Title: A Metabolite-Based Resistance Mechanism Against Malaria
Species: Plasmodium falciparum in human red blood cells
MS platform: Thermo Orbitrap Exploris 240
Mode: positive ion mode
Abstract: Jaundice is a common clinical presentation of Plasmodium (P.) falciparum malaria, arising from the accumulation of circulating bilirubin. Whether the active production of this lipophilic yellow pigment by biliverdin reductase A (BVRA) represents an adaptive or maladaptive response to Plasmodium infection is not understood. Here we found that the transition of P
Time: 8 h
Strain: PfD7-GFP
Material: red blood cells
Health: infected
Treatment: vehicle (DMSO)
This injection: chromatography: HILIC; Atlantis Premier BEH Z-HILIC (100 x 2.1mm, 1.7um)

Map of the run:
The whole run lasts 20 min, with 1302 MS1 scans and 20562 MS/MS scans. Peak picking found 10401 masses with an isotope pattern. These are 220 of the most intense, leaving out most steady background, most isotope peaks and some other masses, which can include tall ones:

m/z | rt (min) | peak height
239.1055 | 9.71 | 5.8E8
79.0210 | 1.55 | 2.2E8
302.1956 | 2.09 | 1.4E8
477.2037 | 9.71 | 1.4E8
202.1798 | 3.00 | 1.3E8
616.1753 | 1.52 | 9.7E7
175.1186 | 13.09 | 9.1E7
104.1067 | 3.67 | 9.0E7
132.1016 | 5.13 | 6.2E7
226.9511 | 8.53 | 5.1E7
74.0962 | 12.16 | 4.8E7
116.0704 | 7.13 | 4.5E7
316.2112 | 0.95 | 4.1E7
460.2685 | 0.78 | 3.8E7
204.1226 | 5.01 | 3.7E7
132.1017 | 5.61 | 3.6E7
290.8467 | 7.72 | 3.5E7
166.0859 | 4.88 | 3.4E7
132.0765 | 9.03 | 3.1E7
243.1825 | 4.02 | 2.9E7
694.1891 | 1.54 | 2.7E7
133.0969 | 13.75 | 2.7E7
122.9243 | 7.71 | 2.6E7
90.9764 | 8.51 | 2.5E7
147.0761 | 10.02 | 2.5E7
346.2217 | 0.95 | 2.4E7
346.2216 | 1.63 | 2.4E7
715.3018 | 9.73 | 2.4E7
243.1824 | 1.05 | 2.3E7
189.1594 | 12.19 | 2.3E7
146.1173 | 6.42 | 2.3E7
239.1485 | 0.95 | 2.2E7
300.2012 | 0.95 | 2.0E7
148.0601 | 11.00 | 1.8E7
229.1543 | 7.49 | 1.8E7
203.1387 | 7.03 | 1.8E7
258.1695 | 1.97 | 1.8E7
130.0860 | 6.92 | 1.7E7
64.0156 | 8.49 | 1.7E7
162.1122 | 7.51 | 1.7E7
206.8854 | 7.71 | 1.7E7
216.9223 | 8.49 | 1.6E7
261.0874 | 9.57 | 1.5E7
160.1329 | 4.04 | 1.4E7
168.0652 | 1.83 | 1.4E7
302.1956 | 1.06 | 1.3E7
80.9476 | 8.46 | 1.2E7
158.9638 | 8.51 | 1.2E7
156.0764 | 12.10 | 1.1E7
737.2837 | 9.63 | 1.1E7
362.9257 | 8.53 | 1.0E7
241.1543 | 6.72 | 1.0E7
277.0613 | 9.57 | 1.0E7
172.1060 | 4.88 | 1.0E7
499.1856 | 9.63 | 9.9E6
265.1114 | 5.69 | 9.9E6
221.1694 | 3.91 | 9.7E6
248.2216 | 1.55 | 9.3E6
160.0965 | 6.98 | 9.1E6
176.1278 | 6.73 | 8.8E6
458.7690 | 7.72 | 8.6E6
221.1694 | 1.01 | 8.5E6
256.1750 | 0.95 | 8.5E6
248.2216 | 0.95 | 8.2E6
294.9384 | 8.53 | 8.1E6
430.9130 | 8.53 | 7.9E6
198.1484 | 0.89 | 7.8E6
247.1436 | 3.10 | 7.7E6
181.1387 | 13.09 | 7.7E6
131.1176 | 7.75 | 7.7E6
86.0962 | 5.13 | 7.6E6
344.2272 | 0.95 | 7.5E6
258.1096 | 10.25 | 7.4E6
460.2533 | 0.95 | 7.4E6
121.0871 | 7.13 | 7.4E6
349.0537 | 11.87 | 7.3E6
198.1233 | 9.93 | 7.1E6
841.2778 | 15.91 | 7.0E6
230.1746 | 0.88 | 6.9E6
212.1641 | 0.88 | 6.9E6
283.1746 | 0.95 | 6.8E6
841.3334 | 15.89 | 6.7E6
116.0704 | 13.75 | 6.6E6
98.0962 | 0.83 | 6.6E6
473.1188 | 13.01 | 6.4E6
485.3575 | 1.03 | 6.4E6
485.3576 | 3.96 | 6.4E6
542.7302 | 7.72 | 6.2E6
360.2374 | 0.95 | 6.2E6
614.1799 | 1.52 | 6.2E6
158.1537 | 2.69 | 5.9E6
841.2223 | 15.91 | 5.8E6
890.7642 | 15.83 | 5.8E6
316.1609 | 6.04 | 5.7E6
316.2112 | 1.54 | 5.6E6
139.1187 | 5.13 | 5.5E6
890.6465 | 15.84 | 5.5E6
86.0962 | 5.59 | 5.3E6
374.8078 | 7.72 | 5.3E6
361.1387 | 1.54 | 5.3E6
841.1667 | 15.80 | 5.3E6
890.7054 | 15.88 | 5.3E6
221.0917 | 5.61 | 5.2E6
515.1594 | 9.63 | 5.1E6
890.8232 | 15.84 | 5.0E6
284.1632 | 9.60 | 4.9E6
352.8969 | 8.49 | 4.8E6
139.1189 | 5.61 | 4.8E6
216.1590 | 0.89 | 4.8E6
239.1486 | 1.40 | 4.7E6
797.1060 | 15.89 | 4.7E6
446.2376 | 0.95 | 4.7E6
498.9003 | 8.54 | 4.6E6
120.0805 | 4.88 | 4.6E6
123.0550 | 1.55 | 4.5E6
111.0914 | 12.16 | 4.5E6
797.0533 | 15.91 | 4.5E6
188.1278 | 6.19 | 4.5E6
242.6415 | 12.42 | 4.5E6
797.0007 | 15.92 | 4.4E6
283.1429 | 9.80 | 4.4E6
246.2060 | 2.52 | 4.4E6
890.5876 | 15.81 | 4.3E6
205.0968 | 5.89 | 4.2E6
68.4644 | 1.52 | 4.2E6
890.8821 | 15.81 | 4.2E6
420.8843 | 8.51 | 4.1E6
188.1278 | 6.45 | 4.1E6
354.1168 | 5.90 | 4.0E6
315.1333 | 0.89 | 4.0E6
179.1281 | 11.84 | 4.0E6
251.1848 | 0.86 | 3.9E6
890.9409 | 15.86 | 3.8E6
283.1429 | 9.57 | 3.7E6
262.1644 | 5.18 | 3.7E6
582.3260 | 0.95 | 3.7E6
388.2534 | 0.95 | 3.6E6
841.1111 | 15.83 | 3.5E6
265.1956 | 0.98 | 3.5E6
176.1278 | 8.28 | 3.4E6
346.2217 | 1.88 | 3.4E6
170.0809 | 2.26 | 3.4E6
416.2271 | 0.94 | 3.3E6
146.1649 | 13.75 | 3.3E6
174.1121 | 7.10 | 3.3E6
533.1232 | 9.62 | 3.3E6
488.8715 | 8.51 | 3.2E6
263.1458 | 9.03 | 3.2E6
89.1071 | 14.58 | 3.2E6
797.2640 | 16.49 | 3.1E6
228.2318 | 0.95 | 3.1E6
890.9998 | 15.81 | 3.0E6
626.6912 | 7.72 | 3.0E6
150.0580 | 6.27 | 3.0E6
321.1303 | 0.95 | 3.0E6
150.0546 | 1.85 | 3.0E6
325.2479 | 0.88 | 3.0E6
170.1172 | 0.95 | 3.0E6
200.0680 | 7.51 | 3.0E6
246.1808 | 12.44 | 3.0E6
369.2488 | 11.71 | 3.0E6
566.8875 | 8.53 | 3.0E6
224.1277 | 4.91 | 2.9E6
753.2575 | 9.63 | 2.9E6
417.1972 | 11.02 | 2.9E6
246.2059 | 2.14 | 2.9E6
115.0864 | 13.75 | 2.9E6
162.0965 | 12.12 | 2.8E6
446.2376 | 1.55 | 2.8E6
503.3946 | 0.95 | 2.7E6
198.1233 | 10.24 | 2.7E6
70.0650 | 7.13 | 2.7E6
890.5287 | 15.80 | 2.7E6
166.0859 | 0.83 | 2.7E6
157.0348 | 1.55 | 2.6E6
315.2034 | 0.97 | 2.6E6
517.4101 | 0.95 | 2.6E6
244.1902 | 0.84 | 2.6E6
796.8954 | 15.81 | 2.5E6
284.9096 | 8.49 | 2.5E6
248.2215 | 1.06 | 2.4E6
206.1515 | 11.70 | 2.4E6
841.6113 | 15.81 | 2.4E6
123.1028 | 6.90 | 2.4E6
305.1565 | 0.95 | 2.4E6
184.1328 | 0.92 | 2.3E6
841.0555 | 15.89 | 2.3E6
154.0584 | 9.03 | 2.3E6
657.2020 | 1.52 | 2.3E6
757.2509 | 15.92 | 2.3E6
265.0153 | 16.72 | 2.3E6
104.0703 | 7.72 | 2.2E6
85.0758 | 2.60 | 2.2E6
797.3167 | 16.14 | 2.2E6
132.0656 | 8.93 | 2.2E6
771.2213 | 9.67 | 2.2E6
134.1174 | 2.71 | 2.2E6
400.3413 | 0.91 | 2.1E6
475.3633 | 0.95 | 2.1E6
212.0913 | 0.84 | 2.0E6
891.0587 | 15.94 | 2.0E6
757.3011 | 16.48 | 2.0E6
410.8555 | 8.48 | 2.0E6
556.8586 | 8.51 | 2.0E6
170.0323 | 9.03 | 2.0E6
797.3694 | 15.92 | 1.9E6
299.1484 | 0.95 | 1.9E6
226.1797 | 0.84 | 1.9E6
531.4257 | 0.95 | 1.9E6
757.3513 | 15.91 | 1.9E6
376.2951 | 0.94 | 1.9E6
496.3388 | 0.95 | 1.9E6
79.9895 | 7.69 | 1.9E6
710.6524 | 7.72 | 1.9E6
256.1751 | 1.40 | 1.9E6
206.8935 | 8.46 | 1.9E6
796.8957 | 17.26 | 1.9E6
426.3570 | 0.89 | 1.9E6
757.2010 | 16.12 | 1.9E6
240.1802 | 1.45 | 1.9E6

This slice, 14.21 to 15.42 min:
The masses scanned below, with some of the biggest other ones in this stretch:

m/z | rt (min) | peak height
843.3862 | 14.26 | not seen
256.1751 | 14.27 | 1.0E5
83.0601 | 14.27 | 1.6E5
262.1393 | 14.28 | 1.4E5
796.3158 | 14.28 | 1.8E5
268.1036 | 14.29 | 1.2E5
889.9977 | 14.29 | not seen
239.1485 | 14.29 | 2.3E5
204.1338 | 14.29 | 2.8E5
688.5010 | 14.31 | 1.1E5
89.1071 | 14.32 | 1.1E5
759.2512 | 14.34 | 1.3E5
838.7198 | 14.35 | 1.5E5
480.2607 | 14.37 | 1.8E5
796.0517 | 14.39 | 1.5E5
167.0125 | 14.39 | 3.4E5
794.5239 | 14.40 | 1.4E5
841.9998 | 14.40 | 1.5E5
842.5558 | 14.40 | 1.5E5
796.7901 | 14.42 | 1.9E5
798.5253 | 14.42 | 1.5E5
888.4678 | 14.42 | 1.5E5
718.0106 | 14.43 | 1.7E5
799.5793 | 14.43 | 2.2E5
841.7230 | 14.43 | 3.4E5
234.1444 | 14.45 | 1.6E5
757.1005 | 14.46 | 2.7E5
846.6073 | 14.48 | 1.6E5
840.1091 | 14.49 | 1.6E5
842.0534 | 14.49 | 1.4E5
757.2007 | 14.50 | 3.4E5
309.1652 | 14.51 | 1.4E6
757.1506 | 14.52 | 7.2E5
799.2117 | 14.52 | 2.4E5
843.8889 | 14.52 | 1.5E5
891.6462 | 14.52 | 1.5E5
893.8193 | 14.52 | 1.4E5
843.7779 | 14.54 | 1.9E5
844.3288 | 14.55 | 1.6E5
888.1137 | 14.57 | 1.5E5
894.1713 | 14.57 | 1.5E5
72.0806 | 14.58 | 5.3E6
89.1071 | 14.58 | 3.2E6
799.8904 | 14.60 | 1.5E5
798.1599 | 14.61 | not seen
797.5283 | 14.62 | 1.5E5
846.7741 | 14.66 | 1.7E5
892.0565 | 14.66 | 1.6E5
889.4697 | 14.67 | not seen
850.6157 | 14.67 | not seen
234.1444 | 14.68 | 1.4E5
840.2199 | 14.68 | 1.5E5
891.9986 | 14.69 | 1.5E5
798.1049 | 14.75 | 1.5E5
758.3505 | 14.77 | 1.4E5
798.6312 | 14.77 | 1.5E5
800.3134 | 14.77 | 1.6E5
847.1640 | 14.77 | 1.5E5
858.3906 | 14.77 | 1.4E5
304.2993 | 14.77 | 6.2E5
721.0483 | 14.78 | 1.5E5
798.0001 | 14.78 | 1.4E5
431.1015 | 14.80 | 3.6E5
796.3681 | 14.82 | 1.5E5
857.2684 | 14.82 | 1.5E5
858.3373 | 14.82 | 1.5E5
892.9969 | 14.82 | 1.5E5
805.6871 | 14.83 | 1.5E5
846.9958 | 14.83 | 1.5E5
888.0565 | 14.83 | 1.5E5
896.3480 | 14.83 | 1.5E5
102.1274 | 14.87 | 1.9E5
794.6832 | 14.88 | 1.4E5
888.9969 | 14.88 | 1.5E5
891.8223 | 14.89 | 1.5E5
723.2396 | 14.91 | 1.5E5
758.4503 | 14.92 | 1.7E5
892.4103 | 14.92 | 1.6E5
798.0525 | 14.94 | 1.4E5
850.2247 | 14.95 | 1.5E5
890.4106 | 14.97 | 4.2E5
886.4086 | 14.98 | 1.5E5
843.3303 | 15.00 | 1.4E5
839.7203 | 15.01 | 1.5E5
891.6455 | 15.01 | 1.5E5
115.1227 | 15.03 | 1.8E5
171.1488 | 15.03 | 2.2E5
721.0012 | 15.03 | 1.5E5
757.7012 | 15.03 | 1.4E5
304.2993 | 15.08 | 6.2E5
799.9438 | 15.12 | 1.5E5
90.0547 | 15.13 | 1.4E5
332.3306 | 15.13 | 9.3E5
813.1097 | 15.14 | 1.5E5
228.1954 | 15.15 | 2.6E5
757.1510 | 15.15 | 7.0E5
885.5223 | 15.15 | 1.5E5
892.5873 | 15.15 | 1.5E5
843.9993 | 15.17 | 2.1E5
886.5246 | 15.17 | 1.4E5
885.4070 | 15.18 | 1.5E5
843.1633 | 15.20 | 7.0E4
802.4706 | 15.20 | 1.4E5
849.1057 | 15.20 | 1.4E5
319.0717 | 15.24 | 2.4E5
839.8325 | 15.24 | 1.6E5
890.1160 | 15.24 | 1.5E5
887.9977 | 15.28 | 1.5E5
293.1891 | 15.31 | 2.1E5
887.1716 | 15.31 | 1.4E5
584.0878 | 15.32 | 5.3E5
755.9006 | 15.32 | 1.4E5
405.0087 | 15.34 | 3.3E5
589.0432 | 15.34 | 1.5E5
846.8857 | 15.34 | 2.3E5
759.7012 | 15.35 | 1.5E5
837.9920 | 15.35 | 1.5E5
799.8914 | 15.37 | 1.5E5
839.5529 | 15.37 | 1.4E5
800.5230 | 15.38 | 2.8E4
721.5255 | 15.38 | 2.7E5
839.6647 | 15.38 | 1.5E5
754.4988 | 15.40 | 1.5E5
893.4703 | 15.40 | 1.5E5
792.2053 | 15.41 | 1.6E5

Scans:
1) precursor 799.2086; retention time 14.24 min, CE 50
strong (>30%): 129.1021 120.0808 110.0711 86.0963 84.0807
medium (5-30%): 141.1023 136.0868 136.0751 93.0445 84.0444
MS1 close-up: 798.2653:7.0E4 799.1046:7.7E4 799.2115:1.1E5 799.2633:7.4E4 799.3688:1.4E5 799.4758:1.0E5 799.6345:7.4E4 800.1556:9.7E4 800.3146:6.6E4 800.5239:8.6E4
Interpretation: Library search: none. Formula: undetermined. Fragments with one fitting formula: 141.1023 C7H13N2O+, 136.0868 C7H10N3+, 136.0751 C8H10NO+, 129.1021 C6H13N2O+, 120.0808 C8H10N+, 110.0711 C5H8N3+, 93.0445 C5H5N2+, 86.0963 C5H12N+, 84.0807 C5H10N+, 84.0444 C4H6NO+. The spectrum may be mixed.

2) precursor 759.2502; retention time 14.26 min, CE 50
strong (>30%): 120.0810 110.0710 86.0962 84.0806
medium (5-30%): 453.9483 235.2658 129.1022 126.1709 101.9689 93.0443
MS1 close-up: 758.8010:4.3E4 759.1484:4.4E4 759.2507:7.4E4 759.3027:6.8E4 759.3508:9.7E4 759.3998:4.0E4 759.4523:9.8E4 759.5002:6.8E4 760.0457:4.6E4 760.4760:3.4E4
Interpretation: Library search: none. Formula: undetermined. Fragments with one fitting formula: 129.1022 C6H13N2O+, 120.0810 C8H10N+, 110.0710 C5H8N3+, 93.0443 C5H5N2+, 86.0962 C5H12N+, 84.0806 C5H10N+. The spectrum may be mixed.

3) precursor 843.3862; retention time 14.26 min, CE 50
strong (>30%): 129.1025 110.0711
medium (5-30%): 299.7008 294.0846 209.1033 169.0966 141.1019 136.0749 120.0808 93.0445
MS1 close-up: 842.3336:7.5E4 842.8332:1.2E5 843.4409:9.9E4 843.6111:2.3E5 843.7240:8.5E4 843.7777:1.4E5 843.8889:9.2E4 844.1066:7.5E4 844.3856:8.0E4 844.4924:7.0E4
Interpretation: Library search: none. Formula: undetermined. Fragments with one fitting formula: 169.0966 C8H13N2O2+, 141.1019 C7H13N2O+, 129.1025 C6H13N2O+, 120.0808 C8H10N+, 110.0711 C5H8N3+, 93.0445 C5H5N2+.

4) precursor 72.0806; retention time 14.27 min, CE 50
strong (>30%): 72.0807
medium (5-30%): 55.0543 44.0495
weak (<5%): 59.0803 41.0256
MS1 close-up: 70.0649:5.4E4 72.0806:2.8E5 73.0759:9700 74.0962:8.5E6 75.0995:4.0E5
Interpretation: Likely formula C4H9N ([M+H]+, ion C4H10N+). (p = 0.83).
Assigned peaks: 72.0807 C4H10N+ precursor; 55.0543 C4H7+ loss of NH3; 44.0495 C2H6N+ loss of C2H4

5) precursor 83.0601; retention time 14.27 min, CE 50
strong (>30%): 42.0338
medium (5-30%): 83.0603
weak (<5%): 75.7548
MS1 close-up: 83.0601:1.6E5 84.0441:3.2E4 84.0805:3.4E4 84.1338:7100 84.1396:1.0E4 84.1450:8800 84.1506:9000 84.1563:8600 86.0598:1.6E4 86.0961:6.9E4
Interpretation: Ion formula C4H7N2+; adduct and structure open. This scan alone may not settle the call. (p = 0.98).
Assigned peaks: 83.0603 C4H7N2+ precursor; 42.0338 C2H4N+ loss of C2H3N

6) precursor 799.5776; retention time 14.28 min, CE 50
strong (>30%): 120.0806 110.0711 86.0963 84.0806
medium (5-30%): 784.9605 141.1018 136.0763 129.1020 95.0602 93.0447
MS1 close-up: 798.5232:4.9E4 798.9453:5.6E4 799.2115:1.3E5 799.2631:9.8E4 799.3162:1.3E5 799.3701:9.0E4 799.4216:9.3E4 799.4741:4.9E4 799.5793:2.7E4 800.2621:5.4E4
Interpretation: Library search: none. Formula: undetermined. Fragments with one fitting formula: 141.1018 C7H13N2O+, 129.1020 C6H13N2O+, 120.0806 C8H10N+, 110.0711 C5H8N3+, 95.0602 C5H7N2+, 93.0447 C5H5N2+, 86.0963 C5H12N+, 84.0806 C5H10N+. The spectrum may be mixed.

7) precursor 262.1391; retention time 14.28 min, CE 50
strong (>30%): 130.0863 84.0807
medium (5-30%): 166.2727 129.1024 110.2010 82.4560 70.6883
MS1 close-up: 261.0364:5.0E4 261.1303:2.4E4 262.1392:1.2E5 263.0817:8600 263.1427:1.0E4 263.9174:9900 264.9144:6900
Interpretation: Likely formula C10H19N3O5 ([M+H]+, ion C10H20N3O5+). (p = 0.98). Likely class: Carboxylic acids and derivatives.
Assigned peaks: 130.0863 C6H12NO2+; 129.1024 C6H13N2O+; 84.0807 C5H10N+

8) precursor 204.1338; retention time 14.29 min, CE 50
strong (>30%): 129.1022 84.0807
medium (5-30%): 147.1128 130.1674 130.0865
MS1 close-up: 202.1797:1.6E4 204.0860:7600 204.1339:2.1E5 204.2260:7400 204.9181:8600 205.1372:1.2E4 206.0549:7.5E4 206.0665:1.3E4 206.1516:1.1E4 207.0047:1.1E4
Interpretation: [M+H]+ of C8H17N3O3; a weak lead is GK dipeptide, NCCCCC(NC(=O)CN)C(=O)O or something close to it. (p = 0.51). Likely class: Carboxylic acids and derivatives.
Assigned peaks: 147.1128 C6H15N2O2+ loss of C2H3NO; 130.0865 C6H12NO2+ loss of C2H6N2O; 129.1022 C6H13N2O+ loss of C2H5NO2; 84.0807 C5H10N+

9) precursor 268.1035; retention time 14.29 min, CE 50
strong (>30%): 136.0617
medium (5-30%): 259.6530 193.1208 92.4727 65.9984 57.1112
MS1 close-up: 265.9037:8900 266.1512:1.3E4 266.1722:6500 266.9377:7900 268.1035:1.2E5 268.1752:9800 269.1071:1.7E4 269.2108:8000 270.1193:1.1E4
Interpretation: Ion formula C10H14N5O4+; adduct and structure open. (p = 0.97).
Assigned peaks: 136.0617 C5H6N5+
Ranked candidates for C10H13N5O4 [M+H]+: 2-(hydroxymethyl)-5-(2-imino-1H-purin-9-yl)oxolane-3,4-diol, N=c1nc2c(c[nH]1)ncn2C1OC(CO)C(O)C1O (0.16); Adenosine, Nc1ncnc2c1ncn2C1OC(CO)C(O)C1O (0.07); Nc1nncc2c1ncn2C1OC(CO)C(O)C1O (0.04); none of these (0.73)

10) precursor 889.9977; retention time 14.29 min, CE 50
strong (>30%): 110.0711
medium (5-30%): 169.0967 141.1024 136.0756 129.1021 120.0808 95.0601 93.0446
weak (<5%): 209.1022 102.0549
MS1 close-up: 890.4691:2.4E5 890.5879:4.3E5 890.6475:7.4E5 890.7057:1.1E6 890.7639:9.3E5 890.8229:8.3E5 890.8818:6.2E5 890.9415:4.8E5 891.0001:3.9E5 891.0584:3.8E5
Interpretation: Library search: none. Formula: undetermined. Fragments with one fitting formula: 169.0967 C8H13N2O2+, 141.1024 C7H13N2O+, 136.0756 C8H10NO+, 129.1021 C6H13N2O+, 120.0808 C8H10N+, 110.0711 C5H8N3+, 95.0601 C5H7N2+, 93.0446 C5H5N2+.

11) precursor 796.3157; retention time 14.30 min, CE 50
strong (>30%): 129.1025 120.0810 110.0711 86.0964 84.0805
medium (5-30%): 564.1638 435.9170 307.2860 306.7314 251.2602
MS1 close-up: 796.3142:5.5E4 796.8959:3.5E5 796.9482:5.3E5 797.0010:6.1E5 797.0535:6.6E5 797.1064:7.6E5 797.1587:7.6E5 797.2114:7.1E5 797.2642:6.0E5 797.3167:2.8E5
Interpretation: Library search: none. Formula: undetermined. Fragments with one fitting formula: 129.1025 C6H13N2O+, 120.0810 C8H10N+, 110.0711 C5H8N3+, 86.0964 C5H12N+, 84.0805 C5H10N+. The spectrum may be mixed.

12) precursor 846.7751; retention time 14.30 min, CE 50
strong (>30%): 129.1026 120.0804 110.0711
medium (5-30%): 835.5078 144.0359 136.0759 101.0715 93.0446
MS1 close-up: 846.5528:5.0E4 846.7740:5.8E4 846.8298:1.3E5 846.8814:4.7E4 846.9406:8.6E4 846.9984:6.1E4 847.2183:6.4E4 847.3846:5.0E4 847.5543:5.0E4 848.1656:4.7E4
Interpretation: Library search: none. Formula: undetermined. Fragments with one fitting formula: 136.0759 C8H10NO+, 129.1026 C6H13N2O+, 120.0804 C8H10N+, 110.0711 C5H8N3+, 93.0446 C5H5N2+. The spectrum may be mixed.

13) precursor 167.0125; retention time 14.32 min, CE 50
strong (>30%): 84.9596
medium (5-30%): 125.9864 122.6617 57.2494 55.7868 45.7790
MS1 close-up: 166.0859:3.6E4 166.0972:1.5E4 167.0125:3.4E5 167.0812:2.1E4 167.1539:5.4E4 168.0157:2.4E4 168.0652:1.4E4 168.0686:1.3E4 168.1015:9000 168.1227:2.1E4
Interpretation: Reads as inorganic or metal-containing ion. This scan alone may not settle the call. (p = 0.78)

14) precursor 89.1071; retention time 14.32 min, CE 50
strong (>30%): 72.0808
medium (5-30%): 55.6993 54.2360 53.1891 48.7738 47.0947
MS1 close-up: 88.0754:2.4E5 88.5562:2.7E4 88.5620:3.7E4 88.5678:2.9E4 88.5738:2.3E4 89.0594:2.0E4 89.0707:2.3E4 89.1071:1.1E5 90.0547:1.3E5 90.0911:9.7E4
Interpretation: Likely formula C4H12N2 ([M+H]+, ion C4H13N2+). (p = 0.85). Likely class: Organonitrogen compounds. This scan alone may not settle the call.
Assigned peaks: 72.0808 C4H10N+ loss of NH3
Ranked candidates for C4H12N2 [M+H]+: Putrescine, NCCCCN (0.33); 1,1-Dimethylethylenediamine, CN(C)CCN (0.03); none of these (0.64)

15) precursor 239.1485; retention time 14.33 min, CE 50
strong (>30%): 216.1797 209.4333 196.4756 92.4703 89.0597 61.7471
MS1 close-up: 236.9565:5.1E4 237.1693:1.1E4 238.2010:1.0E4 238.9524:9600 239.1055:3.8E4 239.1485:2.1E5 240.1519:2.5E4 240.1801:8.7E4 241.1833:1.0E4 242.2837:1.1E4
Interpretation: Ion formula C10H23O6+; adduct and structure open. This scan alone may not settle the call.

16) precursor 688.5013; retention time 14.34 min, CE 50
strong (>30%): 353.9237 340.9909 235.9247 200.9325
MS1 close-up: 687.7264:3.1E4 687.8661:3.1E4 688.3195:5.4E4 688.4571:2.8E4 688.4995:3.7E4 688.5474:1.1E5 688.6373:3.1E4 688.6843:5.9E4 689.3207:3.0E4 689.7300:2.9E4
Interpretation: Reads as inorganic or metal-containing ion. (p = 0.65) The spectrum may be mixed.

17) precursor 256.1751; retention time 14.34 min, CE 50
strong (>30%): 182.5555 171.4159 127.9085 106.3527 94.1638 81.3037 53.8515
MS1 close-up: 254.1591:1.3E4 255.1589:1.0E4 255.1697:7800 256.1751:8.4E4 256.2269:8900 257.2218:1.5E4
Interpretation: Ion formula C10H26NO6+; adduct and structure open. This ion alone may not settle the call. Much of the strong signal is not assigned to this ion.

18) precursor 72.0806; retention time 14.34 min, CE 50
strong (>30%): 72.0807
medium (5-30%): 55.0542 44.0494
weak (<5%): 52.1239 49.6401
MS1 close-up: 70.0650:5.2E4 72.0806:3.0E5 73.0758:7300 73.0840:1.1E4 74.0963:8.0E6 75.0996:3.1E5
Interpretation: Likely formula C4H9N ([M+H]+, ion C4H10N+). (p = 0.88).
Assigned peaks: 72.0807 C4H10N+ precursor; 55.0542 C4H7+ loss of NH3; 44.0494 C2H6N+ loss of C2H4
Ranked candidates for C4H9N [M+H]+: Pyrrolidine, C1CCNC1 (0.18); butan-1-imine, CCCC=N (0.03); none of these (0.79)

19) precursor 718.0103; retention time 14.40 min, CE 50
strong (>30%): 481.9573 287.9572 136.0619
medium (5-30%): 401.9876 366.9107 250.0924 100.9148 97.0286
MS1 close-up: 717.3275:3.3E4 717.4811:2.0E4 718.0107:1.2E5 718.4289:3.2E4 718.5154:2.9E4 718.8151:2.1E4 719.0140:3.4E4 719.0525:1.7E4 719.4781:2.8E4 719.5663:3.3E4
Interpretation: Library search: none. Formula: undetermined. Fragments with one fitting formula: 136.0619 C5H6N5+, 97.0286 C5H5O2+.

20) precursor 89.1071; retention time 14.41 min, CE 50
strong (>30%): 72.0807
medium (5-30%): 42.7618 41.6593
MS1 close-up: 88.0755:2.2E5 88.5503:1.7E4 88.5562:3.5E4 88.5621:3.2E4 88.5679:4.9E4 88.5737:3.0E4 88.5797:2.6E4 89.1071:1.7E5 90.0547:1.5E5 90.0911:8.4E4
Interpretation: Likely Putrescine, NCCCCN (C4H12N2, [M+H]+). (p = 0.89). Likely class: Organonitrogen compounds. This scan alone may not settle the call.
Assigned peaks: 72.0807 C4H10N+ loss of NH3
Ranked candidates for C4H12N2 [M+H]+: Putrescine, NCCCCN (0.89); none of these (0.11)

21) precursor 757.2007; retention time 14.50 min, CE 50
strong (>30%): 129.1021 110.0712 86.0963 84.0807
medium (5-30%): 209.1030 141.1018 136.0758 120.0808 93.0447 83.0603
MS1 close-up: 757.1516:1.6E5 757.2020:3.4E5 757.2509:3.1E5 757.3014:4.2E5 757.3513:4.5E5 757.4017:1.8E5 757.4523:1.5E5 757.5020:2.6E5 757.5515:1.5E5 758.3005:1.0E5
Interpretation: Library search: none. Formula: undetermined. Fragments with one fitting formula: 141.1018 C7H13N2O+, 136.0758 C8H10NO+, 129.1021 C6H13N2O+, 120.0808 C8H10N+, 110.0712 C5H8N3+, 93.0447 C5H5N2+, 86.0963 C5H12N+, 84.0807 C5H10N+, 83.0603 C4H7N2+. The spectrum may be mixed.

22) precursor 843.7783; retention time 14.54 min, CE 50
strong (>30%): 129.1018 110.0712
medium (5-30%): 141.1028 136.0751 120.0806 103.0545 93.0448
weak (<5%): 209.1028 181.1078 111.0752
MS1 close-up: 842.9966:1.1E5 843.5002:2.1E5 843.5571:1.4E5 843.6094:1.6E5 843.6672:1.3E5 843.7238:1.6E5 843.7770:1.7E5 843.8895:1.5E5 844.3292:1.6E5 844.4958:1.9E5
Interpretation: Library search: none. Formula: undetermined. Fragments with one fitting formula: 136.0751 C8H10NO+, 129.1018 C6H13N2O+, 120.0806 C8H10N+, 110.0712 C5H8N3+, 103.0545 C8H7+, 93.0448 C5H5N2+. The spectrum may be mixed.

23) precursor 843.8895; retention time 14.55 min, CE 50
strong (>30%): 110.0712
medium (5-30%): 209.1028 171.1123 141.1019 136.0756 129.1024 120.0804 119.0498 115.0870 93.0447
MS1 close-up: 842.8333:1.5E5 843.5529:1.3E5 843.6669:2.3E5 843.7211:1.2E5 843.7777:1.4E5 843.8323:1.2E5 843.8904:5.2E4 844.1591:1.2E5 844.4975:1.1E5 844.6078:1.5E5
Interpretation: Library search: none. Formula: undetermined. Fragments with one fitting formula: 171.1123 C8H15N2O2+, 141.1019 C7H13N2O+, 136.0756 C8H10NO+, 129.1024 C6H13N2O+, 120.0804 C8H10N+, 110.0712 C5H8N3+, 93.0447 C5H5N2+. The spectrum may be mixed.

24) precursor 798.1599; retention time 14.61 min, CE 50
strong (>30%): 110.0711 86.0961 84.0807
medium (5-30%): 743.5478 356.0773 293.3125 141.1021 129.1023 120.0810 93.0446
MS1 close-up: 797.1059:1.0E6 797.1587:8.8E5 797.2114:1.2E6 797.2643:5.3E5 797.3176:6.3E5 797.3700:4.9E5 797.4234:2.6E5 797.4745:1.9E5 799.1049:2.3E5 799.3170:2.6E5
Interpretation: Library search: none. Formula: undetermined. Fragments with one fitting formula: 141.1021 C7H13N2O+, 129.1023 C6H13N2O+, 120.0810 C8H10N+, 110.0711 C5H8N3+, 93.0446 C5H5N2+, 86.0961 C5H12N+, 84.0807 C5H10N+.

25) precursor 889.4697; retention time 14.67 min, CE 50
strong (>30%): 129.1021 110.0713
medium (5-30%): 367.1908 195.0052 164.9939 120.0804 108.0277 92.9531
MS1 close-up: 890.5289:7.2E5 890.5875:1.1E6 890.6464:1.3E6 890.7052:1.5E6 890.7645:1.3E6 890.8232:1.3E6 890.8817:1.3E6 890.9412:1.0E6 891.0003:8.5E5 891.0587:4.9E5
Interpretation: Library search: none. Formula: undetermined. Fragments with one fitting formula: 129.1021 C6H13N2O+, 120.0804 C8H10N+, 110.0713 C5H8N3+.

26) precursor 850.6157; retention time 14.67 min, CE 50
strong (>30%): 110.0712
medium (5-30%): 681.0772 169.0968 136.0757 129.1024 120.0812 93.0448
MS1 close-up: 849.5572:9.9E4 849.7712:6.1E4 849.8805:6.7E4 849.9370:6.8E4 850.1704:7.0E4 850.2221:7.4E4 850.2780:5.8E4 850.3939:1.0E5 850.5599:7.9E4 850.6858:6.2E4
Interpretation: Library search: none. Formula: undetermined. Fragments with one fitting formula: 169.0968 C8H13N2O2+, 136.0757 C8H10NO+, 129.1024 C6H13N2O+, 110.0712 C5H8N3+, 93.0448 C5H5N2+.

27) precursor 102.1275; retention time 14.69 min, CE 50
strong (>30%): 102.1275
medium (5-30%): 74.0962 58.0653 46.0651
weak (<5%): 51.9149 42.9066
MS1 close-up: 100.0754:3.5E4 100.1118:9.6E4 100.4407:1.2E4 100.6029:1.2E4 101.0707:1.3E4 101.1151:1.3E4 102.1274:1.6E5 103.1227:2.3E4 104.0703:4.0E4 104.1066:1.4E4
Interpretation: Ion formula C6H16N+; adduct and structure open. (p = 1.00).
Assigned peaks: 102.1275 C6H16N+ precursor; 74.0962 C4H12N+ loss of C2H4; 58.0653 C3H8N+ loss of C3H8; 46.0651 C2H8N+ loss of C4H8

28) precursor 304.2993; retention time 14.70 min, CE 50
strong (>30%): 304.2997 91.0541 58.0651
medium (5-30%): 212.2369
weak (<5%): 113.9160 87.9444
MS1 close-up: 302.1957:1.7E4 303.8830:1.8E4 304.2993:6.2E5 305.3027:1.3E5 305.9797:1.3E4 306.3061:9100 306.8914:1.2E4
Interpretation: Ion formula C21H38N+; adduct and structure open. (p = 1.00). Likely class: Benzene and substituted derivatives.
Assigned peaks: 304.2997 C21H38N+ precursor; 212.2369 C14H30N+ loss of C7H8; 91.0541 C7H7+; 58.0651 C3H8N+

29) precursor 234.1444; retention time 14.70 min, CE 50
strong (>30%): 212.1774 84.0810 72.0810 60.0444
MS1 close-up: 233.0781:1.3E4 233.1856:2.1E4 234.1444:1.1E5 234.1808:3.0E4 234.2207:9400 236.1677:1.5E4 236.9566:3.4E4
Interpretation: Likely formula C9H19N3O4 ([M+H]+, ion C9H20N3O4+). (p = 0.97). Likely class: Carboxylic acids and derivatives.
Assigned peaks: 84.0810 C5H10N+; 72.0810 C4H10N+; 60.0444 C2H6NO+
Ranked candidates for C9H19N3O4 [M+H]+: Lysyl-serine, NCCCCC(N)C(=O)NC(CO)C(=O)O (0.13); Seryl-lysine, NCCCCC(NC(=O)C(N)CO)C(=O)O (0.11); none of these (0.76)

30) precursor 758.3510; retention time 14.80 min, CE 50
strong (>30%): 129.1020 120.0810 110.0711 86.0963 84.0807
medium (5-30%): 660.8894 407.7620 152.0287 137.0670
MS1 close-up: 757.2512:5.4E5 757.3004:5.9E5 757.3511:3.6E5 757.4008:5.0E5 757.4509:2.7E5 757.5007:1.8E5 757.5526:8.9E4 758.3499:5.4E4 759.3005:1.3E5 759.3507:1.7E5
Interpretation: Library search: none. Formula: undetermined. Fragments with one fitting formula: 129.1020 C6H13N2O+, 120.0810 C8H10N+, 110.0711 C5H8N3+, 86.0963 C5H12N+, 84.0807 C5H10N+. The spectrum may be mixed.

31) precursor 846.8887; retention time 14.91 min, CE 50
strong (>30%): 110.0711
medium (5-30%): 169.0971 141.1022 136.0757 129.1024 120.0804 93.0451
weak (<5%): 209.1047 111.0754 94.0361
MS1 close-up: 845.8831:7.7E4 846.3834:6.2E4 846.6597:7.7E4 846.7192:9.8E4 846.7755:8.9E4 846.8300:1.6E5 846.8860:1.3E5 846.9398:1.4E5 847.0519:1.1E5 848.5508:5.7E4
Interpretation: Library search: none. Formula: undetermined. Fragments with one fitting formula: 169.0971 C8H13N2O2+, 141.1022 C7H13N2O+, 136.0757 C8H10NO+, 129.1024 C6H13N2O+, 120.0804 C8H10N+, 110.0711 C5H8N3+, 93.0451 C5H5N2+. The spectrum may be mixed.

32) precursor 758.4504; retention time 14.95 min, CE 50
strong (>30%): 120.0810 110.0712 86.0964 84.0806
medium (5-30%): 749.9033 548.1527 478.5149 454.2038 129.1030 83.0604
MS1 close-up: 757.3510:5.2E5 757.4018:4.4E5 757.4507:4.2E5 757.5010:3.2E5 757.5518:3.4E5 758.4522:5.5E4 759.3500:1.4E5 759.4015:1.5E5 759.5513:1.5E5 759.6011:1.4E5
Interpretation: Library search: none. Formula: undetermined. Fragments with one fitting formula: 120.0810 C8H10N+, 110.0712 C5H8N3+, 86.0964 C5H12N+, 84.0806 C5H10N+, 83.0604 C4H7N2+. The spectrum may be mixed.

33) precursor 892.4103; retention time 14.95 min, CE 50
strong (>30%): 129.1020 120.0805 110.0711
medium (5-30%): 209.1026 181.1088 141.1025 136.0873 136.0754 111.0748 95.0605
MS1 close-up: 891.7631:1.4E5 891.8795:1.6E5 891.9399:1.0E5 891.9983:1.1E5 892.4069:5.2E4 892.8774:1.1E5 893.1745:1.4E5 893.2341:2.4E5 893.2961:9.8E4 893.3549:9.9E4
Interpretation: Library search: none. Formula: undetermined. Fragments with one fitting formula: 141.1025 C7H13N2O+, 136.0873 C7H10N3+, 136.0754 C8H10NO+, 129.1020 C6H13N2O+, 120.0805 C8H10N+, 110.0711 C5H8N3+, 95.0605 C5H7N2+. The spectrum may be mixed.

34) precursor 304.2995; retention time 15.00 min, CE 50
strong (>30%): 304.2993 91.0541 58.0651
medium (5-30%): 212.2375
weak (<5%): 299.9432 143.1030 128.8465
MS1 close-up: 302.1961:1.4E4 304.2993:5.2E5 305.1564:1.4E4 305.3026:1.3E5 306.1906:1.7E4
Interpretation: Ion formula C21H38N+; adduct and structure open. (p = 1.00). Likely class: Benzene and substituted derivatives.
Assigned peaks: 304.2993 C21H38N+ precursor; 212.2375 C14H30N+ loss of C7H8; 91.0541 C7H7+; 58.0651 C3H8N+

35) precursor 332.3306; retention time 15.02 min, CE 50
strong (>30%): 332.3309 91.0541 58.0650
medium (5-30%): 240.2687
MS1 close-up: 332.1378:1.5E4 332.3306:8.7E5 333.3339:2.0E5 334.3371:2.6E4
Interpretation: Ion formula C23H42N+; adduct and structure open. (p = 1.00).
Assigned peaks: 332.3309 C23H42N+ precursor; 240.2687 C16H34N+ loss of C7H8; 91.0541 C7H7+; 58.0650 C3H8N+

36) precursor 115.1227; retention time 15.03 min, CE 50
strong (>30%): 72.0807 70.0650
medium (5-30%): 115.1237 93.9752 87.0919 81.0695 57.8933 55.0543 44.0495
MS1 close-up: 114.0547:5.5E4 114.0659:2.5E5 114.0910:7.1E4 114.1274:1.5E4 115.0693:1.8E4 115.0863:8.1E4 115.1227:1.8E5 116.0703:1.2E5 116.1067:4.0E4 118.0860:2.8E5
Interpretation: Likely formula C6H14N2 ([M+H]+, ion C6H15N2+). (p = 0.73).
Assigned peaks: 115.1237 C6H15N2+ precursor; 87.0919 C4H11N2+ loss of C2H4; 72.0807 C4H10N+ loss of C2H5N; 70.0650 C4H8N+ loss of C2H7N; 55.0543 C4H7+ loss of C2H8N2; 44.0495 C2H6N+ loss of C4H9N
Ranked candidates for C6H14N2 [M+H]+: 2,4,5-trimethylimidazolidine, CC1NC(C)C(C)N1 (0.05); 2-methyl-1,3-diazepane, CC1NCCCCN1 (0.04); N'-ethenylbutane-1,4-diamine, C=CNCCCCN (0.04); 2-(aziridin-1-yl)-2-methylpropan-1-amine, CC(C)(CN)N1CC1 (0.03); none of these (0.84)

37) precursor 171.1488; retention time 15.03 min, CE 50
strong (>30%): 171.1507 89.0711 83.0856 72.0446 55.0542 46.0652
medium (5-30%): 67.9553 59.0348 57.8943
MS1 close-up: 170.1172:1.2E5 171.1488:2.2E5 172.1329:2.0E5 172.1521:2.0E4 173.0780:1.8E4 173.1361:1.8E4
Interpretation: C9H18N2O, seen as [M+H]+; assigned to 3-Cyclohexyl-1,1-dimethylurea, CN(C)C(=O)NC1CCCCC1. (p = 0.91). Likely class: Organic carbonic acids and derivatives.
Assigned peaks: 171.1507 C9H19N2O+ precursor; 89.0711 C3H9N2O+ loss of C6H10; 83.0856 C6H11+ (piece *C1CCCCC1); 72.0446 C3H6NO+ loss of C6H13N; 55.0542 C4H7+; 46.0652 C2H8N+
Ranked candidates for C9H18N2O [M+H]+: 3-Cyclohexyl-1,1-dimethylurea, CN(C)C(=O)NC1CCCCC1 (0.91); none of these (0.09)

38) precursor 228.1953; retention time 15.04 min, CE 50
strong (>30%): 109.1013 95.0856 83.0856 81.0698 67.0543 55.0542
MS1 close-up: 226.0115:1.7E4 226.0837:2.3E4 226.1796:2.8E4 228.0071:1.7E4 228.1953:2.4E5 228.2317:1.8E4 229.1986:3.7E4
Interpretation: Ion formula C13H26NO2+; adduct and structure open. (p = 1.00).
Assigned peaks: 109.1013 C8H13+; 95.0856 C7H11+; 83.0856 C6H11+; 81.0698 C6H9+; 67.0543 C5H7+; 55.0542 C4H7+

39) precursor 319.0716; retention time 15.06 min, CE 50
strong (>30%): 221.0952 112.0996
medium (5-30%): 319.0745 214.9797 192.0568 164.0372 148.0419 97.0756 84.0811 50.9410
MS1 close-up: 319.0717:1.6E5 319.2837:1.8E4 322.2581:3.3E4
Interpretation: Likely formula C8H19N2O7PS ([M+H]+, ion C8H20N2O7PS+). (p = 0.94). Likely class: Organic phosphoric acids and derivatives.
Assigned peaks: 319.0745 C8H20N2O7PS+ precursor; 221.0952 C8H17N2O3S+ loss of H3PO4; 214.9797 C7H6NO3PS+•; 164.0372 C5H10NO3S+; 148.0419 C5H10NO2S+; 97.0756 C5H9N2+; 84.0811 C5H10N+
Ranked candidates for C8H19N2O7PS [M+H]+: O=P(O)(O)OCCN1CCN(CCS(=O)(=O)O)CC1 (in silico) (0.24); none of these (0.76)

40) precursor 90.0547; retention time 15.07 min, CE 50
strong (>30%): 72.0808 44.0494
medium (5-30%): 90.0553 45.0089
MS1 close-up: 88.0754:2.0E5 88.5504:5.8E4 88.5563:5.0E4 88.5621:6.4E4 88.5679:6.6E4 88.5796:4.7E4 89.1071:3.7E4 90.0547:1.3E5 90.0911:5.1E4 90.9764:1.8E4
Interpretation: Likely formula C3H7NO2 ([M+H]+, ion C3H8NO2+). (p = 1.00). Likely class: Carboxylic acids and derivatives.
Assigned peaks: 90.0553 C3H8NO2+ precursor; 44.0494 C2H6N+ loss of CH2O2
Ranked candidates for C3H7NO2 [M+H]+: Alanine, CC(N)C(=O)O (0.15); Sarcosine, CNCC(=O)O (0.05); none of these (0.80)

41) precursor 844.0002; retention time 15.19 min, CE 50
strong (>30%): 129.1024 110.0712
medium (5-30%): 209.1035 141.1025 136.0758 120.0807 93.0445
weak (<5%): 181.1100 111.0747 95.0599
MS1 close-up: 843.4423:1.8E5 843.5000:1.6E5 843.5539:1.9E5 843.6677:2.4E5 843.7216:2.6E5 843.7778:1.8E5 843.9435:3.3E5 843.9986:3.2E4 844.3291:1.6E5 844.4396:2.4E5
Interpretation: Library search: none. Formula: undetermined. Fragments with one fitting formula: 141.1025 C7H13N2O+, 136.0758 C8H10NO+, 129.1024 C6H13N2O+, 120.0807 C8H10N+, 110.0712 C5H8N3+, 93.0445 C5H5N2+. The spectrum may be mixed.

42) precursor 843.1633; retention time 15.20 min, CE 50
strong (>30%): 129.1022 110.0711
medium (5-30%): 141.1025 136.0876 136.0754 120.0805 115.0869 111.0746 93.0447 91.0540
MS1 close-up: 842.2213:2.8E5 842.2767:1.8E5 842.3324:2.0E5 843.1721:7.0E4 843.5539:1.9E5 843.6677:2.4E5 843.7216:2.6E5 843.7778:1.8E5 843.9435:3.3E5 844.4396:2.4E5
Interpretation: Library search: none. Formula: undetermined. Fragments with one fitting formula: 141.1025 C7H13N2O+, 136.0754 C8H10NO+, 129.1022 C6H13N2O+, 120.0805 C8H10N+, 115.0869 C5H11N2O+, 110.0711 C5H8N3+, 93.0447 C5H5N2+, 91.0540 C7H7+.

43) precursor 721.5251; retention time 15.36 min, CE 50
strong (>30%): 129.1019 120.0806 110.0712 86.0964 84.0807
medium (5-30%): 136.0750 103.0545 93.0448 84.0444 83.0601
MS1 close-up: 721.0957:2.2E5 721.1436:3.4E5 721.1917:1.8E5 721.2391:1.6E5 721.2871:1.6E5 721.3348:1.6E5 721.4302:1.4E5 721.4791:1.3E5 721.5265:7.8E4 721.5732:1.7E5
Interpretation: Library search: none. Ranked ion formulas (unconfirmed): C43H69N4O5+ 0.20. Fragments with one fitting formula: 129.1019 C6H13N2O+, 120.0806 C8H10N+, 110.0712 C5H8N3+, 103.0545 C8H7+, 93.0448 C5H5N2+, 86.0964 C5H12N+, 84.0807 C5H10N+, 84.0444 C4H6NO+, 83.0601 C4H7N2+. The spectrum may be mixed.

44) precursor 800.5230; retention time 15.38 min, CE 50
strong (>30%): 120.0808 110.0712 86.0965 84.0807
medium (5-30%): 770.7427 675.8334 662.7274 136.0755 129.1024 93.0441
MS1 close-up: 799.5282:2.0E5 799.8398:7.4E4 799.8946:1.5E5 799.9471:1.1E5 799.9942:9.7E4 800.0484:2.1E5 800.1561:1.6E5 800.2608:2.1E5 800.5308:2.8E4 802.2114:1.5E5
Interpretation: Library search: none. Formula: undetermined. Fragments with one fitting formula: 136.0755 C8H10NO+, 129.1024 C6H13N2O+, 120.0808 C8H10N+, 110.0712 C5H8N3+, 86.0965 C5H12N+, 84.0807 C5H10N+. The spectrum may be mixed.

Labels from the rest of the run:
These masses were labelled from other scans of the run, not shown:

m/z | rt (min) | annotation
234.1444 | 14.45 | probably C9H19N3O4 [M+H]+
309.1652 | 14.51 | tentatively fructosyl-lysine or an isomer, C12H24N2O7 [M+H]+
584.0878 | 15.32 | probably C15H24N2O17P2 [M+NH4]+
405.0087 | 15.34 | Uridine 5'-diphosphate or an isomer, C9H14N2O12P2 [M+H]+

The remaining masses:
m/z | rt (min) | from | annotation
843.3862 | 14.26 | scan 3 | unassigned
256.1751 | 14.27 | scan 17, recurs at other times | probably C10H26NO6+ (the spectrum may be mixed) (perhaps background, or a peak's tail)
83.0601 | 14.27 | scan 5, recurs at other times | probably C4H7N2+ (perhaps background, or a peak's tail)
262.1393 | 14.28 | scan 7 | probably C10H19N3O5 [M+H]+
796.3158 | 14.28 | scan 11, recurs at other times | unassigned (perhaps background, or a peak's tail)
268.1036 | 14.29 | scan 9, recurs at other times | C10H14N5O4+ (perhaps background, or a peak's tail)
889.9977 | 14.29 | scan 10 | unassigned
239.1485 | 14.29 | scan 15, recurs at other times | probably C10H23O6+ (perhaps background, or a peak's tail)
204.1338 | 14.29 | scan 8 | tentatively GK dipeptide or an isomer, C8H17N3O3 [M+H]+
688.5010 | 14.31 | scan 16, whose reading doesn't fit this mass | unassigned
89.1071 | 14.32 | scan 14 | probably C4H12N2 [M+H]+
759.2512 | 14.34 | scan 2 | unassigned
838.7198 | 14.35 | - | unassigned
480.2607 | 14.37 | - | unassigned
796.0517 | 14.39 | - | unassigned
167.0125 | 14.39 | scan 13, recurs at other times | probably an inorganic or metal-containing ion (perhaps background, or a peak's tail)
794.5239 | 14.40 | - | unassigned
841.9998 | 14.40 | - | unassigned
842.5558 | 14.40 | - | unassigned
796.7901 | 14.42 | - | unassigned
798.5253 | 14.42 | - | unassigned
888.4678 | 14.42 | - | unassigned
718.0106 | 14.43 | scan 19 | unassigned
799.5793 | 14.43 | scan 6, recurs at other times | unassigned (perhaps background, or a peak's tail)
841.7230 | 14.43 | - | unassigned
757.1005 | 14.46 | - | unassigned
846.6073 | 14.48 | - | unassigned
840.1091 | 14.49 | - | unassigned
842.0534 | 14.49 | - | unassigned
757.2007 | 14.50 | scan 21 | unassigned
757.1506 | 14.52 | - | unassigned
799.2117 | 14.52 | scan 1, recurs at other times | unassigned (perhaps background, or a peak's tail)
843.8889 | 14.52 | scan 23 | unassigned
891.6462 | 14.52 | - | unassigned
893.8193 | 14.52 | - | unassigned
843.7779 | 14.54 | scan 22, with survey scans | probably an isotope peak of 843.4425
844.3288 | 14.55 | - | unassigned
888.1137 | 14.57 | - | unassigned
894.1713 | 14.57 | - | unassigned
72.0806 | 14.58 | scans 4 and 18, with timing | probably [M+H-NH3]+ of the molecule that gives 89.1071 (likely Putrescine)
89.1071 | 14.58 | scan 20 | likely Putrescine, C4H12N2 [M+H]+
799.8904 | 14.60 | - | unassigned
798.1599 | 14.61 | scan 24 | unassigned
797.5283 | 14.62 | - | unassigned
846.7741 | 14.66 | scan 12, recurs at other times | unassigned (perhaps background, or a peak's tail)
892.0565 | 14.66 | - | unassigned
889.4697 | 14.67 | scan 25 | unassigned
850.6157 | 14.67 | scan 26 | unassigned
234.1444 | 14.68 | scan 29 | probably C9H19N3O4 [M+H]+
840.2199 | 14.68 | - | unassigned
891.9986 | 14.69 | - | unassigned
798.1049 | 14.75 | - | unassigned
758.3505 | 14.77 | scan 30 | unassigned
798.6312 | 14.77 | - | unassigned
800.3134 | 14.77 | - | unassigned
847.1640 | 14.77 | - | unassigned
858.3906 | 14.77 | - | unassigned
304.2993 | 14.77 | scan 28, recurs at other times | C21H38N+ (perhaps background, or a peak's tail)
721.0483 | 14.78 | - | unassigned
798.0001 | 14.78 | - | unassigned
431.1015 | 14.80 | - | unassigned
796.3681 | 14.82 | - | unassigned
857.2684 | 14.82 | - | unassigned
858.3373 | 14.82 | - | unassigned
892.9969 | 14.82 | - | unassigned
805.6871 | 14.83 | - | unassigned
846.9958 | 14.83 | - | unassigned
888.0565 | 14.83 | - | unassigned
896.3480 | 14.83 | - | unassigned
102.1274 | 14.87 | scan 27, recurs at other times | C6H16N+ (perhaps background, or a peak's tail)
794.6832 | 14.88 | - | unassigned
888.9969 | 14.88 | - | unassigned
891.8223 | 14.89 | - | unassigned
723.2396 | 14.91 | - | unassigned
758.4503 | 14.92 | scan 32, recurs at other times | unassigned (perhaps background, or a peak's tail)
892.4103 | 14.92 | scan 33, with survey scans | probably an isotope peak of 890.4106
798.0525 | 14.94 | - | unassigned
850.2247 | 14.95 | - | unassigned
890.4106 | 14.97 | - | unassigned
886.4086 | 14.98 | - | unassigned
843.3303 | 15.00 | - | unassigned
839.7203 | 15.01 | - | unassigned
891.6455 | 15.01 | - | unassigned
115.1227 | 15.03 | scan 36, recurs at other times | probably C6H14N2 [M+H]+ (perhaps background, or a peak's tail)
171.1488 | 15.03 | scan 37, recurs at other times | 3-Cyclohexyl-1,1-dimethylurea, C9H18N2O [M+H]+ (perhaps background, or a peak's tail)
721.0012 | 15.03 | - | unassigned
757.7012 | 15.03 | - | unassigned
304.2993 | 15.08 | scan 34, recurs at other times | C21H38N+ (perhaps background, or a peak's tail)
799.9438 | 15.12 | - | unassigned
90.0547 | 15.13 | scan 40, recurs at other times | probably C3H7NO2 [M+H]+ (perhaps background, or a peak's tail)
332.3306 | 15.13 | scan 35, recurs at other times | C23H42N+ (perhaps background, or a peak's tail)
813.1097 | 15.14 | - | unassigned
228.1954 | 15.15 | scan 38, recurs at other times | C13H26NO2+ (perhaps background, or a peak's tail)
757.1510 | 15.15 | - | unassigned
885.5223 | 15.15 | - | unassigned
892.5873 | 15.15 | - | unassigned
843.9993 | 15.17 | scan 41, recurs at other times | unassigned (perhaps background, or a peak's tail)
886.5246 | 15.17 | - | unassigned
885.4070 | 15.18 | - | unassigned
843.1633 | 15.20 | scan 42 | unassigned
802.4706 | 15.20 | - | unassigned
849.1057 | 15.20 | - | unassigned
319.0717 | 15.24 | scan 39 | probably C8H19N2O7PS [M+H]+
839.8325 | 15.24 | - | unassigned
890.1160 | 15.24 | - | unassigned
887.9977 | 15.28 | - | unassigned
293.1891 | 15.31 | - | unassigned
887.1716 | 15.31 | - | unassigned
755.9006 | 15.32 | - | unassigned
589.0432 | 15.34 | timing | probably [M+Na]+ of the molecule that gives 584.0878 (C15H24N2O17P2)
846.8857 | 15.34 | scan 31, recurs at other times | unassigned (perhaps background, or a peak's tail)
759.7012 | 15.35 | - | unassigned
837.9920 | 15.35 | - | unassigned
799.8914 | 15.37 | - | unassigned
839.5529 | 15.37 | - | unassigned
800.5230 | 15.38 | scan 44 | unassigned
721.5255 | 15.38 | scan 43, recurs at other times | unassigned (perhaps background, or a peak's tail)
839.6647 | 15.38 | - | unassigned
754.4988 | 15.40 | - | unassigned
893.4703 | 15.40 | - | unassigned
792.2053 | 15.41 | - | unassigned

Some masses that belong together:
- At 14.58 min, 2 masses probably come from one molecule, likely Putrescine (C4H12N2): 89.1071 [M+H]+ and 72.0806 [M+H-NH3]+.
- At 15.32 min, 2 masses probably come from one molecule, C15H24N2O17P2: 584.0878 [M+NH4]+ and 589.0432 [M+Na]+.